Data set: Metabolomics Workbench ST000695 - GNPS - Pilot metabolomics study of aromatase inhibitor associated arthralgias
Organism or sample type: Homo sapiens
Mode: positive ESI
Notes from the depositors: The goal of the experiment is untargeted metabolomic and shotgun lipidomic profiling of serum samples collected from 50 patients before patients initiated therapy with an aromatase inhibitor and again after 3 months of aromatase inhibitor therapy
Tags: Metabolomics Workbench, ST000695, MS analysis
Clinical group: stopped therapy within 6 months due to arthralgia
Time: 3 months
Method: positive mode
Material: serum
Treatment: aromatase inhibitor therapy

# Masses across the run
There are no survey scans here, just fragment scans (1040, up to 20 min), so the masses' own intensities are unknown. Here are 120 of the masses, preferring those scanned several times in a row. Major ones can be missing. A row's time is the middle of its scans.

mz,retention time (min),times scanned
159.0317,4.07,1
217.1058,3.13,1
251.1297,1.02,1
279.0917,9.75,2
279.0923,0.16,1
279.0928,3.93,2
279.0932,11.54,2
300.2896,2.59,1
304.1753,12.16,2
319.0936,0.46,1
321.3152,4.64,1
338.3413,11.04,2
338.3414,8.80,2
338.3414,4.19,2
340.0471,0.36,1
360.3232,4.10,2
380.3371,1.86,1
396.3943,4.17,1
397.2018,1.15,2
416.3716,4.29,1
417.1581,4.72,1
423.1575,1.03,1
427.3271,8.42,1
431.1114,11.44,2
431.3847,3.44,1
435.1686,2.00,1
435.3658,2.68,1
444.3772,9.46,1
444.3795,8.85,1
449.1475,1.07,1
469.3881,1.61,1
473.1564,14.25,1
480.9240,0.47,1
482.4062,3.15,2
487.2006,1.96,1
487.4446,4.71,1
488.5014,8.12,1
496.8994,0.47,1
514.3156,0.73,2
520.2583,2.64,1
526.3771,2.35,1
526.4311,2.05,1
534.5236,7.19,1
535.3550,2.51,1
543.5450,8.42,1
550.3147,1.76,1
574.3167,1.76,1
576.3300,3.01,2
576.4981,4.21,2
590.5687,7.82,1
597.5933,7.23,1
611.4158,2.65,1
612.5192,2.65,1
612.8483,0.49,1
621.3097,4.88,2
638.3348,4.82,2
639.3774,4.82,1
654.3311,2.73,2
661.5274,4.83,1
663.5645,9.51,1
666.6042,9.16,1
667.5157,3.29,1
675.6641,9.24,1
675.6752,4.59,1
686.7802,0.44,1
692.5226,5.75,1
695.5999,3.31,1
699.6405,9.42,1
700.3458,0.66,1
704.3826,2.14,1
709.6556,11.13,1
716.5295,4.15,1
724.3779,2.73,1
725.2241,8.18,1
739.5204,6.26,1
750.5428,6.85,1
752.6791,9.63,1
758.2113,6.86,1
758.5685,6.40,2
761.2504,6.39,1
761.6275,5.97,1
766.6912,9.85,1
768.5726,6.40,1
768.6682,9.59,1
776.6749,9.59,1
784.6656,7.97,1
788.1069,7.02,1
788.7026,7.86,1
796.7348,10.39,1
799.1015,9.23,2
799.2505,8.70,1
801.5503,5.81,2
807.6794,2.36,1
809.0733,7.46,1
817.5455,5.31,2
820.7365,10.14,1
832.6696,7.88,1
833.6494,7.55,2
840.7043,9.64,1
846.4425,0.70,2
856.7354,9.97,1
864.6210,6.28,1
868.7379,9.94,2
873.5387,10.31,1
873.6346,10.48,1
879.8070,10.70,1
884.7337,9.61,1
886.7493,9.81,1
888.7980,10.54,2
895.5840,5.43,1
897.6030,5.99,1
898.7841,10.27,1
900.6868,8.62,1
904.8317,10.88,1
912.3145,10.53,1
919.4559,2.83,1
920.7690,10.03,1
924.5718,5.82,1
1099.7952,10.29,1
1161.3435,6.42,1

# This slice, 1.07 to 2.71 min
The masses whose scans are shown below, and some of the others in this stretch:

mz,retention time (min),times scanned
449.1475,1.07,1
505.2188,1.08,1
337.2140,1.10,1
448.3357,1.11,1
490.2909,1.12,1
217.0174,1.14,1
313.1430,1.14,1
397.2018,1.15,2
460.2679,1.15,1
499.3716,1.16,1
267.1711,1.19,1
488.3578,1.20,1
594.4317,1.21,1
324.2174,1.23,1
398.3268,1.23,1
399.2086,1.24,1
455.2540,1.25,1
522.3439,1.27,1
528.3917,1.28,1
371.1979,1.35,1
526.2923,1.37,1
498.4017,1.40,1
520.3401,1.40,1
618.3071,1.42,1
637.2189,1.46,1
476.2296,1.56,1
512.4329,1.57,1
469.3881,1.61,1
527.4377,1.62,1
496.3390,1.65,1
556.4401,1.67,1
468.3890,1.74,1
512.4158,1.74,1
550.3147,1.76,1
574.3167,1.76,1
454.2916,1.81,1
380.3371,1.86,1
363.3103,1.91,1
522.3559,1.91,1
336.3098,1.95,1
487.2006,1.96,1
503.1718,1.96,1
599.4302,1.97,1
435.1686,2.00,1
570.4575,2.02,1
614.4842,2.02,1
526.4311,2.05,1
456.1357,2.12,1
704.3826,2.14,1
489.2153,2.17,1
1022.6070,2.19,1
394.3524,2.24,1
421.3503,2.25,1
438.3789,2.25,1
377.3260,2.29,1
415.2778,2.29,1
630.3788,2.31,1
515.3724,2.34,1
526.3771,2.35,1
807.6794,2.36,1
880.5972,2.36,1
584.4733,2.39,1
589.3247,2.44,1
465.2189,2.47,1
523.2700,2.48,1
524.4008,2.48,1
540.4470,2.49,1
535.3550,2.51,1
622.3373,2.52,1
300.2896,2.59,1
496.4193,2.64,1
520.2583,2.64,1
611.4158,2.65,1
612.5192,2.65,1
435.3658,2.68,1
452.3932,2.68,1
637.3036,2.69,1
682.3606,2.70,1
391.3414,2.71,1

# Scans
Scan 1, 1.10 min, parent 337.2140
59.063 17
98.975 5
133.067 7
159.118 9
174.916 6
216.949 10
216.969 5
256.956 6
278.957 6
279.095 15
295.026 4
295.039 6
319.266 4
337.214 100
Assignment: Tentative composition C18H34KO3+. Another ion of the same compound would help confirm this.

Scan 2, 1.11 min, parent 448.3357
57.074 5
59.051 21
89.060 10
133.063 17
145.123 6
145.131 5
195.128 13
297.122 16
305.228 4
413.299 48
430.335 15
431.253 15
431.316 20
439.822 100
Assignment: Precursor loses H2O + NH3 to 413.299. Small ions: 89.060 C4H9O2+. Formula: undetermined. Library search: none.

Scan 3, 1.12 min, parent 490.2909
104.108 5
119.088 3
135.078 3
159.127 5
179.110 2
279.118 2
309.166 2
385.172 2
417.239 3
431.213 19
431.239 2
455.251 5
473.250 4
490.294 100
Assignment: Tentative composition C22H46NNaO7P+. This scan alone may not settle the call.

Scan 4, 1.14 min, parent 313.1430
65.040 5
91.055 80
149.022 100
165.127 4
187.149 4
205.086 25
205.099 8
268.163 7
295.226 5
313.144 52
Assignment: Likely Benzyl butyl phthalate, CCCCOC(=O)c1ccccc1C(=O)OCc1ccccc1 or a close isomer (C19H20O4, [M+H]+). Likely class: Benzene and substituted derivatives.
Structure candidates for C19H20O4 [M+H]+, most likely first: Benzyl butyl phthalate, CCCCOC(=O)c1ccccc1C(=O)OCc1ccccc1, p=0.47; not listed, p=0.53

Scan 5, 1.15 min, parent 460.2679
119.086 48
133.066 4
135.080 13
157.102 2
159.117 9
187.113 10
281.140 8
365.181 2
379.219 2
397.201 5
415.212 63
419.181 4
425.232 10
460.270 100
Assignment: Precursor loses H2O + NH3 to 425.232, C2H7N to 415.212. C26H38NO6+; most likely C26H34O6 as [M+NH4]+. No structure assigned. This scan alone may not settle the call.

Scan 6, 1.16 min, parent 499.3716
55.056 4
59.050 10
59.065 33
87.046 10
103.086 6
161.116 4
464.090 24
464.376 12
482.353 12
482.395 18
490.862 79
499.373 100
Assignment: Small ions: 103.086 C4H11N2O+, 59.050 C3H7O+. Formula: undetermined. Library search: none.

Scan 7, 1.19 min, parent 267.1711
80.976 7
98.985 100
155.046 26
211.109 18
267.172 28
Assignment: Best structure, with high confidence: Tributyl phosphate, CCCCOP(=O)(OCCCC)OCCCC (C12H27O4P, [M+H]+). Likely class: Organic phosphoric acids and derivatives.
Structure candidates for C12H27O4P [M+H]+, most likely first: Tributyl phosphate, CCCCOP(=O)(OCCCC)OCCCC, p=0.92; not listed, p=0.08

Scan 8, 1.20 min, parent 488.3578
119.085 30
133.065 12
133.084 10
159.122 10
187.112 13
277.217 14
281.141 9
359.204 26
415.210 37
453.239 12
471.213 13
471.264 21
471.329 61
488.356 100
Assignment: Composition C26H50NO7+; not identified further. This scan alone may not settle the call.

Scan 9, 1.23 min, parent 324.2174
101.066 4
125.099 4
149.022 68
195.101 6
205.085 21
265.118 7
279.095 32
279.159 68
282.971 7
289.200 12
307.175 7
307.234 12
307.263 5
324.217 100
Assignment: Precursor loses C2H7N to 279.159. Tentative composition C18H30NO4+. This scan alone may not settle the call.

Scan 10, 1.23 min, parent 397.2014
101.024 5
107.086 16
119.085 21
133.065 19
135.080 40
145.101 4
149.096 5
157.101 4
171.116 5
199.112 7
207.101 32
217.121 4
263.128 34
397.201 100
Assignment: Tentative composition C24H29O5+.
Structure candidates for C24H30O6 [M+H-H2O]+, most likely first: Dimethyldibenzylidene sorbitol, Cc1ccc(C2OC3COC(c4ccc(C)c(C)c4)OC3C(C(O)CO)O2)cc1C, p=0.10; Cc1cc(C)cc(C2OC3COC(c4cc(C)cc(C)c4)OC3C(C(O)CO)O2)c1, p=0.03; not listed, p=0.87

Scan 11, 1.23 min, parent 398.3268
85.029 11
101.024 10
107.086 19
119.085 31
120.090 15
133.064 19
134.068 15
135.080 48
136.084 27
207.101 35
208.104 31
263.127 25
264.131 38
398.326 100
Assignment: Tentative composition C23H44NO4+.

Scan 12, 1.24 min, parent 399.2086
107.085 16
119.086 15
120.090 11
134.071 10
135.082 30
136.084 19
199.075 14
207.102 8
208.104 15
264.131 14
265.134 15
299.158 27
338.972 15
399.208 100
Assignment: Small ions: 135.082 C9H11O+, 119.086 C9H11+. Formula: undetermined. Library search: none.

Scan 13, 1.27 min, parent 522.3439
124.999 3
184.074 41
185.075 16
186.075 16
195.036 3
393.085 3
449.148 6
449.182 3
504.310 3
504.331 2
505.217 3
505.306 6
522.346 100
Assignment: Tentative composition C26H51NO7P+. The selected precursor is its M+2 isotope peak.

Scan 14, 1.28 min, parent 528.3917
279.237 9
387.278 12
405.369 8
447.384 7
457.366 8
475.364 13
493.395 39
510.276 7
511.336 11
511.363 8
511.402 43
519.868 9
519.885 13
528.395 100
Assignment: Formula: undetermined. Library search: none.

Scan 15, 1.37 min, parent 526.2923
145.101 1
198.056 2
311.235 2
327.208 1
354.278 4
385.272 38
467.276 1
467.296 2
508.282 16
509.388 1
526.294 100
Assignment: lysophosphatidylethanolamine; LPE 22:6; C27H44NO7P; [M+H]+.

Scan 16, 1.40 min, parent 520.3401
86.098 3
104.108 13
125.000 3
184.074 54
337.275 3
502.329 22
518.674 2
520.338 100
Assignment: Fragments are those of a lysophosphatidylcholine. Mass fits LPC 18:2, C26H50NO7P, as [M+H]+.

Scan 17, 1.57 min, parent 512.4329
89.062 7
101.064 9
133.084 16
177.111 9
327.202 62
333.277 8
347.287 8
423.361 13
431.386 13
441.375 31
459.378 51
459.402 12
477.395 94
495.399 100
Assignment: Precursor loses H2O + NH3 to 477.395. Formula: undetermined. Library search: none.

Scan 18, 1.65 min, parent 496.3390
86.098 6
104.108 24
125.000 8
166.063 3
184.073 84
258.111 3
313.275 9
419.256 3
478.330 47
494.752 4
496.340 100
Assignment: Level 3: LPC 16:0 | C24H50NO7P | [M+H]+.

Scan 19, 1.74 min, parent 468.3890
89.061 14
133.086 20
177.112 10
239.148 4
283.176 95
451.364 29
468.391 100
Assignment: C24H54NO7+; most likely C24H50O7 as [M+NH4]+. No structure assigned. Likely class: Organooxygen compounds.
Structure candidates for C24H50O7 [M+NH4]+, most likely first: Hexaethylene glycol monododecyl ether, CCCCCCCCCCCCOCCOCCOCCOCCOCCOCCO, p=0.45; CCCCCCCCCCC(C)OCCOCCOCCOCCOCCOCCO (in silico), p=0.04; CCCCCCCC(CCCC)OCCOCCOCCOCCOCCOCCO, p=0.03; not listed, p=0.48

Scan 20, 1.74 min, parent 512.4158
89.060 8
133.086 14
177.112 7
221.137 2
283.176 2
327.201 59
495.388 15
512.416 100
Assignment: C26H58NO8+; most likely C26H54O8 as [M+NH4]+. No structure assigned. Likely class: Organooxygen compounds.
Structure candidates for C26H54O8 [M+NH4]+, most likely first: Dodecylheptaglycol, CCCCCCCCCCCCOCCOCCOCCOCCOCCOCCOCCO, p=0.18; CCCCCCCCCCC(C)OCCOCCOCCOCCOCCOCCOCCO (in silico), p=0.07; CCCCCCCC(CCCC)OCCOCCOCCOCCOCCOCCOCCO, p=0.06; not listed, p=0.69

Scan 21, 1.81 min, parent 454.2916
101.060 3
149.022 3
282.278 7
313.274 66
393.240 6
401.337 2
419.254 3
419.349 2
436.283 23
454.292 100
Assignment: LPE 16:0, C21H44NO7P, [M+H]+; lysophosphatidylethanolamine by its class-specific fragments.

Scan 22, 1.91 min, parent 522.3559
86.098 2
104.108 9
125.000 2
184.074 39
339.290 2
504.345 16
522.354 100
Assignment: Fragments are those of a lysophosphatidylcholine. Mass fits LPC 18:1, C26H52NO7P, as [M+H]+.

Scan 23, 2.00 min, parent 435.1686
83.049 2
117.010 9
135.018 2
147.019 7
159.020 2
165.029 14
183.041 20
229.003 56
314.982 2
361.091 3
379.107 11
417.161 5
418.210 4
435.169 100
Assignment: C19H33O7P2+; most likely C19H32O7P2 as [M+H]+. No structure assigned. Likely class: Benzene and substituted derivatives.
Structure candidates for C19H32O7P2 [M+H]+, most likely first: CC(C)(C)c1ccc(OP2OCC(CO)(COP(O)O)CO2)c(C(C)(C)C)c1 (in silico), p=0.20; not listed, p=0.80

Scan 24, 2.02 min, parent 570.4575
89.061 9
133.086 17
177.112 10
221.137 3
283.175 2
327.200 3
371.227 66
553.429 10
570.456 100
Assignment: C29H64NO9+; most likely C29H60O9 as [M+NH4]+. No structure assigned. Likely class: Organooxygen compounds.
Structure candidates for C29H60O9 [M+NH4]+, most likely first: CCCCCCCCCCCC(C)OCCOCCOCCOCCOCCOCCOCCOCCO, p=0.23; CCCCCCCCCCCCCOCCOCCOCCOCCOCCOCCOCCOCCO, p=0.06; CCCCCCC(CCCCCC)OCCOCCOCCOCCOCCOCCOCCOCCO (in silico), p=0.03; not listed, p=0.68

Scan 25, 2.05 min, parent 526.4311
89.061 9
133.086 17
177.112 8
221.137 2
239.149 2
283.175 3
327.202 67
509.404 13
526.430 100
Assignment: C27H60NO8+; most likely C27H56O8 as [M+NH4]+. No structure assigned. Likely class: Organooxygen compounds.

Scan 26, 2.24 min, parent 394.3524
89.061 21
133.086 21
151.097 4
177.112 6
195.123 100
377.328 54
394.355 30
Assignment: C21H48NO5+; most likely C21H44O5 as [M+NH4]+. No structure assigned. Likely class: Organooxygen compounds.
Structure candidates for C21H44O5 [M+NH4]+, most likely first: 2-[2-[2-(2-tridecoxyethoxy)ethoxy]ethoxy]ethanol, CCCCCCCCCCCCCOCCOCCOCCOCCO, p=0.26; 2-[2-[2-[2-(11-methyldodecoxy)ethoxy]ethoxy]ethoxy]ethanol, CC(C)CCCCCCCCCCOCCOCCOCCOCCO, p=0.03; not listed, p=0.71

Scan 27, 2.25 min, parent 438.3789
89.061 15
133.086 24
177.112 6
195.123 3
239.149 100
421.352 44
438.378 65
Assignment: C23H52NO6+; most likely C23H48O6 as [M+NH4]+. No structure assigned. Likely class: Organooxygen compounds.
Structure candidates for C23H48O6 [M+NH4]+, most likely first: 2-[2-[2-[2-(2-tridecoxyethoxy)ethoxy]ethoxy]ethoxy]ethanol, CCCCCCCCCCCCCOCCOCCOCCOCCOCCO, p=0.20; CCCCCCCCCCCC(C)OCCOCCOCCOCCOCCO (in silico), p=0.08; CC(C)CC(C)CCCC(C)CCOCCOCCOCCOCCOCCO, p=0.03; not listed, p=0.69

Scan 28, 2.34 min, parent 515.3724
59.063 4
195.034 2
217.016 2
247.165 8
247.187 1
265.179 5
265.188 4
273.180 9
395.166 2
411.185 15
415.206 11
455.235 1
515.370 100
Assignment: Tentative composition C30H52NaO5+. This scan alone may not settle the call.

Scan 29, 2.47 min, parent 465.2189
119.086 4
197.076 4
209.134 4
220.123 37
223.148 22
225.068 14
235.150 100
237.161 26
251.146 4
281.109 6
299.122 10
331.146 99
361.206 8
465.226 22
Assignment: Ranked ion formulas (unconfirmed): C27H33N2O3S+ 0.27. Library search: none.

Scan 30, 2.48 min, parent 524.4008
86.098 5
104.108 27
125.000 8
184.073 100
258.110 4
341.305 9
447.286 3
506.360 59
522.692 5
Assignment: Small ions: 104.108 C5H14NO+, 86.098 C5H12N+. Formula: undetermined. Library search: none.

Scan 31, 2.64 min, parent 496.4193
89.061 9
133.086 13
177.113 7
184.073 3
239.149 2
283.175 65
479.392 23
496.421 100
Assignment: C26H58NO7+; most likely C26H54O7 as [M+NH4]+. No structure assigned. Likely class: Organooxygen compounds.

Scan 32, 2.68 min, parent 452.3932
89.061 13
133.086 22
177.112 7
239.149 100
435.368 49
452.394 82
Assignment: C24H54NO6+; most likely C24H50O6 as [M+NH4]+. No structure assigned. Likely class: Organooxygen compounds.
Structure candidates for C24H50O6 [M+NH4]+, most likely first: CCCCCCCCCCCCCCOCCOCCOCCOCCOCCO, p=0.43; CCCCCCCCCCCCC(C)OCCOCCOCCOCCOCCO (in silico), p=0.05; not listed, p=0.52

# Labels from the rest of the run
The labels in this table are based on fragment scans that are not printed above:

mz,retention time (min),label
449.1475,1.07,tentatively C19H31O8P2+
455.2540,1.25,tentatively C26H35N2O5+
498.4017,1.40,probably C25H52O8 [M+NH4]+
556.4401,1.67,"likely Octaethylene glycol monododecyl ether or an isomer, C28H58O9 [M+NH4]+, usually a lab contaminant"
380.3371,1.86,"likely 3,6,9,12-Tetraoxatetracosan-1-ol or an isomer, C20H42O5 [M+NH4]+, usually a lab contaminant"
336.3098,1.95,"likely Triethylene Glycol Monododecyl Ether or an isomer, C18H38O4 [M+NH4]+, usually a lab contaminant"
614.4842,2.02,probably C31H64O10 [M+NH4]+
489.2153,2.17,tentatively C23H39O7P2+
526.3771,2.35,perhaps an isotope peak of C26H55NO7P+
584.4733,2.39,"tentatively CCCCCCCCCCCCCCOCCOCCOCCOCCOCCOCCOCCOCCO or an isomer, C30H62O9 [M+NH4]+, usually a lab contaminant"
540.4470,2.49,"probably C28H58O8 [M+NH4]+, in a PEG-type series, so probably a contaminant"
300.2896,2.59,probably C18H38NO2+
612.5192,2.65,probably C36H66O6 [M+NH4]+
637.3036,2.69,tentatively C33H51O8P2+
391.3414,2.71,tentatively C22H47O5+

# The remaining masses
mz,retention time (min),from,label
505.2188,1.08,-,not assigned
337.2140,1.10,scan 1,tentatively C18H34KO3+
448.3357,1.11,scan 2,not assigned
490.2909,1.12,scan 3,tentatively C22H46NNaO7P+
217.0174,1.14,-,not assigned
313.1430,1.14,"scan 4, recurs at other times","likely Benzyl butyl phthalate or an isomer, C19H20O4 [M+H]+, usually a lab contaminant (perhaps background, or a peak's tail)"
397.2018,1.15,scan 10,tentatively C24H29O5+
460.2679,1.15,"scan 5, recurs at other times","probably C26H34O6 [M+NH4]+ (perhaps background, or a peak's tail)"
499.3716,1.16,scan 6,not assigned
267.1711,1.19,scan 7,"Tributyl phosphate, C12H27O4P [M+H]+, usually a lab contaminant"
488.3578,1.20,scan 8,probably C26H50NO7+
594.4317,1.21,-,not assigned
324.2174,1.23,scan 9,tentatively C18H30NO4+
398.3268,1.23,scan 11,tentatively C23H44NO4+
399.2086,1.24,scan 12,not assigned
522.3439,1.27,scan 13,perhaps an isotope peak of C26H51NO7P+
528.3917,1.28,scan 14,not assigned
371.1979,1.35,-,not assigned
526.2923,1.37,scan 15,"LPE 22:6, C27H44NO7P [M+H]+"
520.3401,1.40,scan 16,"LPC 18:2, C26H50NO7P [M+H]+"
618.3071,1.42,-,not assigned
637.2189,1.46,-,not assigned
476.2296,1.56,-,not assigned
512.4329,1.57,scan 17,not assigned
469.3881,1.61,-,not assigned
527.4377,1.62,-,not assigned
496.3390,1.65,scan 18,"LPC 16:0, C24H50NO7P [M+H]+"
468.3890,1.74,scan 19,"probably C24H50O7 [M+NH4]+, in a PEG-type series, so probably a contaminant"
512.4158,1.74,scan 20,"probably C26H54O8 [M+NH4]+, in a PEG-type series, so probably a contaminant"
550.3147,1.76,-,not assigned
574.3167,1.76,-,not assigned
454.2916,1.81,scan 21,"LPE 16:0, C21H44NO7P [M+H]+"
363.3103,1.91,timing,"probably [M+H]+ of the molecule that gives 380.3371 (likely 3,6,9,12-Tetraoxatetracosan-1-ol or an isomer), usually a lab contaminant"
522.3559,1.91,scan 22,"LPC 18:1, C26H52NO7P [M+H]+"
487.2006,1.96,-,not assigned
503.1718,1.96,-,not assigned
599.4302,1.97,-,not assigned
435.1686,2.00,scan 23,probably C19H32O7P2 [M+H]+
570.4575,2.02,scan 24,probably C29H60O9 [M+NH4]+
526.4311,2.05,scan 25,probably C27H56O8 [M+NH4]+
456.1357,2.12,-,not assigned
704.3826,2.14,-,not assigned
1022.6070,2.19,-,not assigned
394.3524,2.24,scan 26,probably C21H44O5 [M+NH4]+
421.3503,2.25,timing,probably [M+H]+ of the molecule that gives 438.3789 (C23H48O6)
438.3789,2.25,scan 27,probably C23H48O6 [M+NH4]+
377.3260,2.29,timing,probably [M+H]+ of the molecule that gives 394.3524 (C21H44O5)
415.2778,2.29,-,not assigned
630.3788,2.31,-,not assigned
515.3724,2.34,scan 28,tentatively C30H52NaO5+
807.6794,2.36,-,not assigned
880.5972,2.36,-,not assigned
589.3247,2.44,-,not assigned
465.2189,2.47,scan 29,not assigned
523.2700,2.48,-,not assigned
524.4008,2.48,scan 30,not assigned
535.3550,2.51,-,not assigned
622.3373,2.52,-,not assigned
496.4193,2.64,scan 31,"probably C26H54O7 [M+NH4]+, in a PEG-type series, so probably a contaminant"
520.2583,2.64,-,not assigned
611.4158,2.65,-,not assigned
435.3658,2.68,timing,"probably [M+H]+ of the molecule that gives 452.3932 (C24H50O6), in a PEG-type series, so probably a contaminant"
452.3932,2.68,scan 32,"probably C24H50O6 [M+NH4]+, in a PEG-type series, so probably a contaminant"
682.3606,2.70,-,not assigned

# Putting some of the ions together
- At 1.86 min, 2 masses probably come from one molecule, likely 3,6,9,12-Tetraoxatetracosan-1-ol or an isomer (C20H42O5), usually a lab contaminant: 380.3371 [M+NH4]+ and 363.3103 [M+H]+.
- At 2.24 min, 2 masses probably come from one molecule, C21H44O5: 394.3524 [M+NH4]+ and 377.3260 [M+H]+.
- At 2.25 min, 2 masses probably come from one molecule, C23H48O6: 438.3789 [M+NH4]+ and 421.3503 [M+H]+.
- At 2.68 min, 2 masses probably come from one molecule, C24H50O6, in a PEG-type series, so probably a contaminant: 452.3932 [M+NH4]+ and 435.3658 [M+H]+.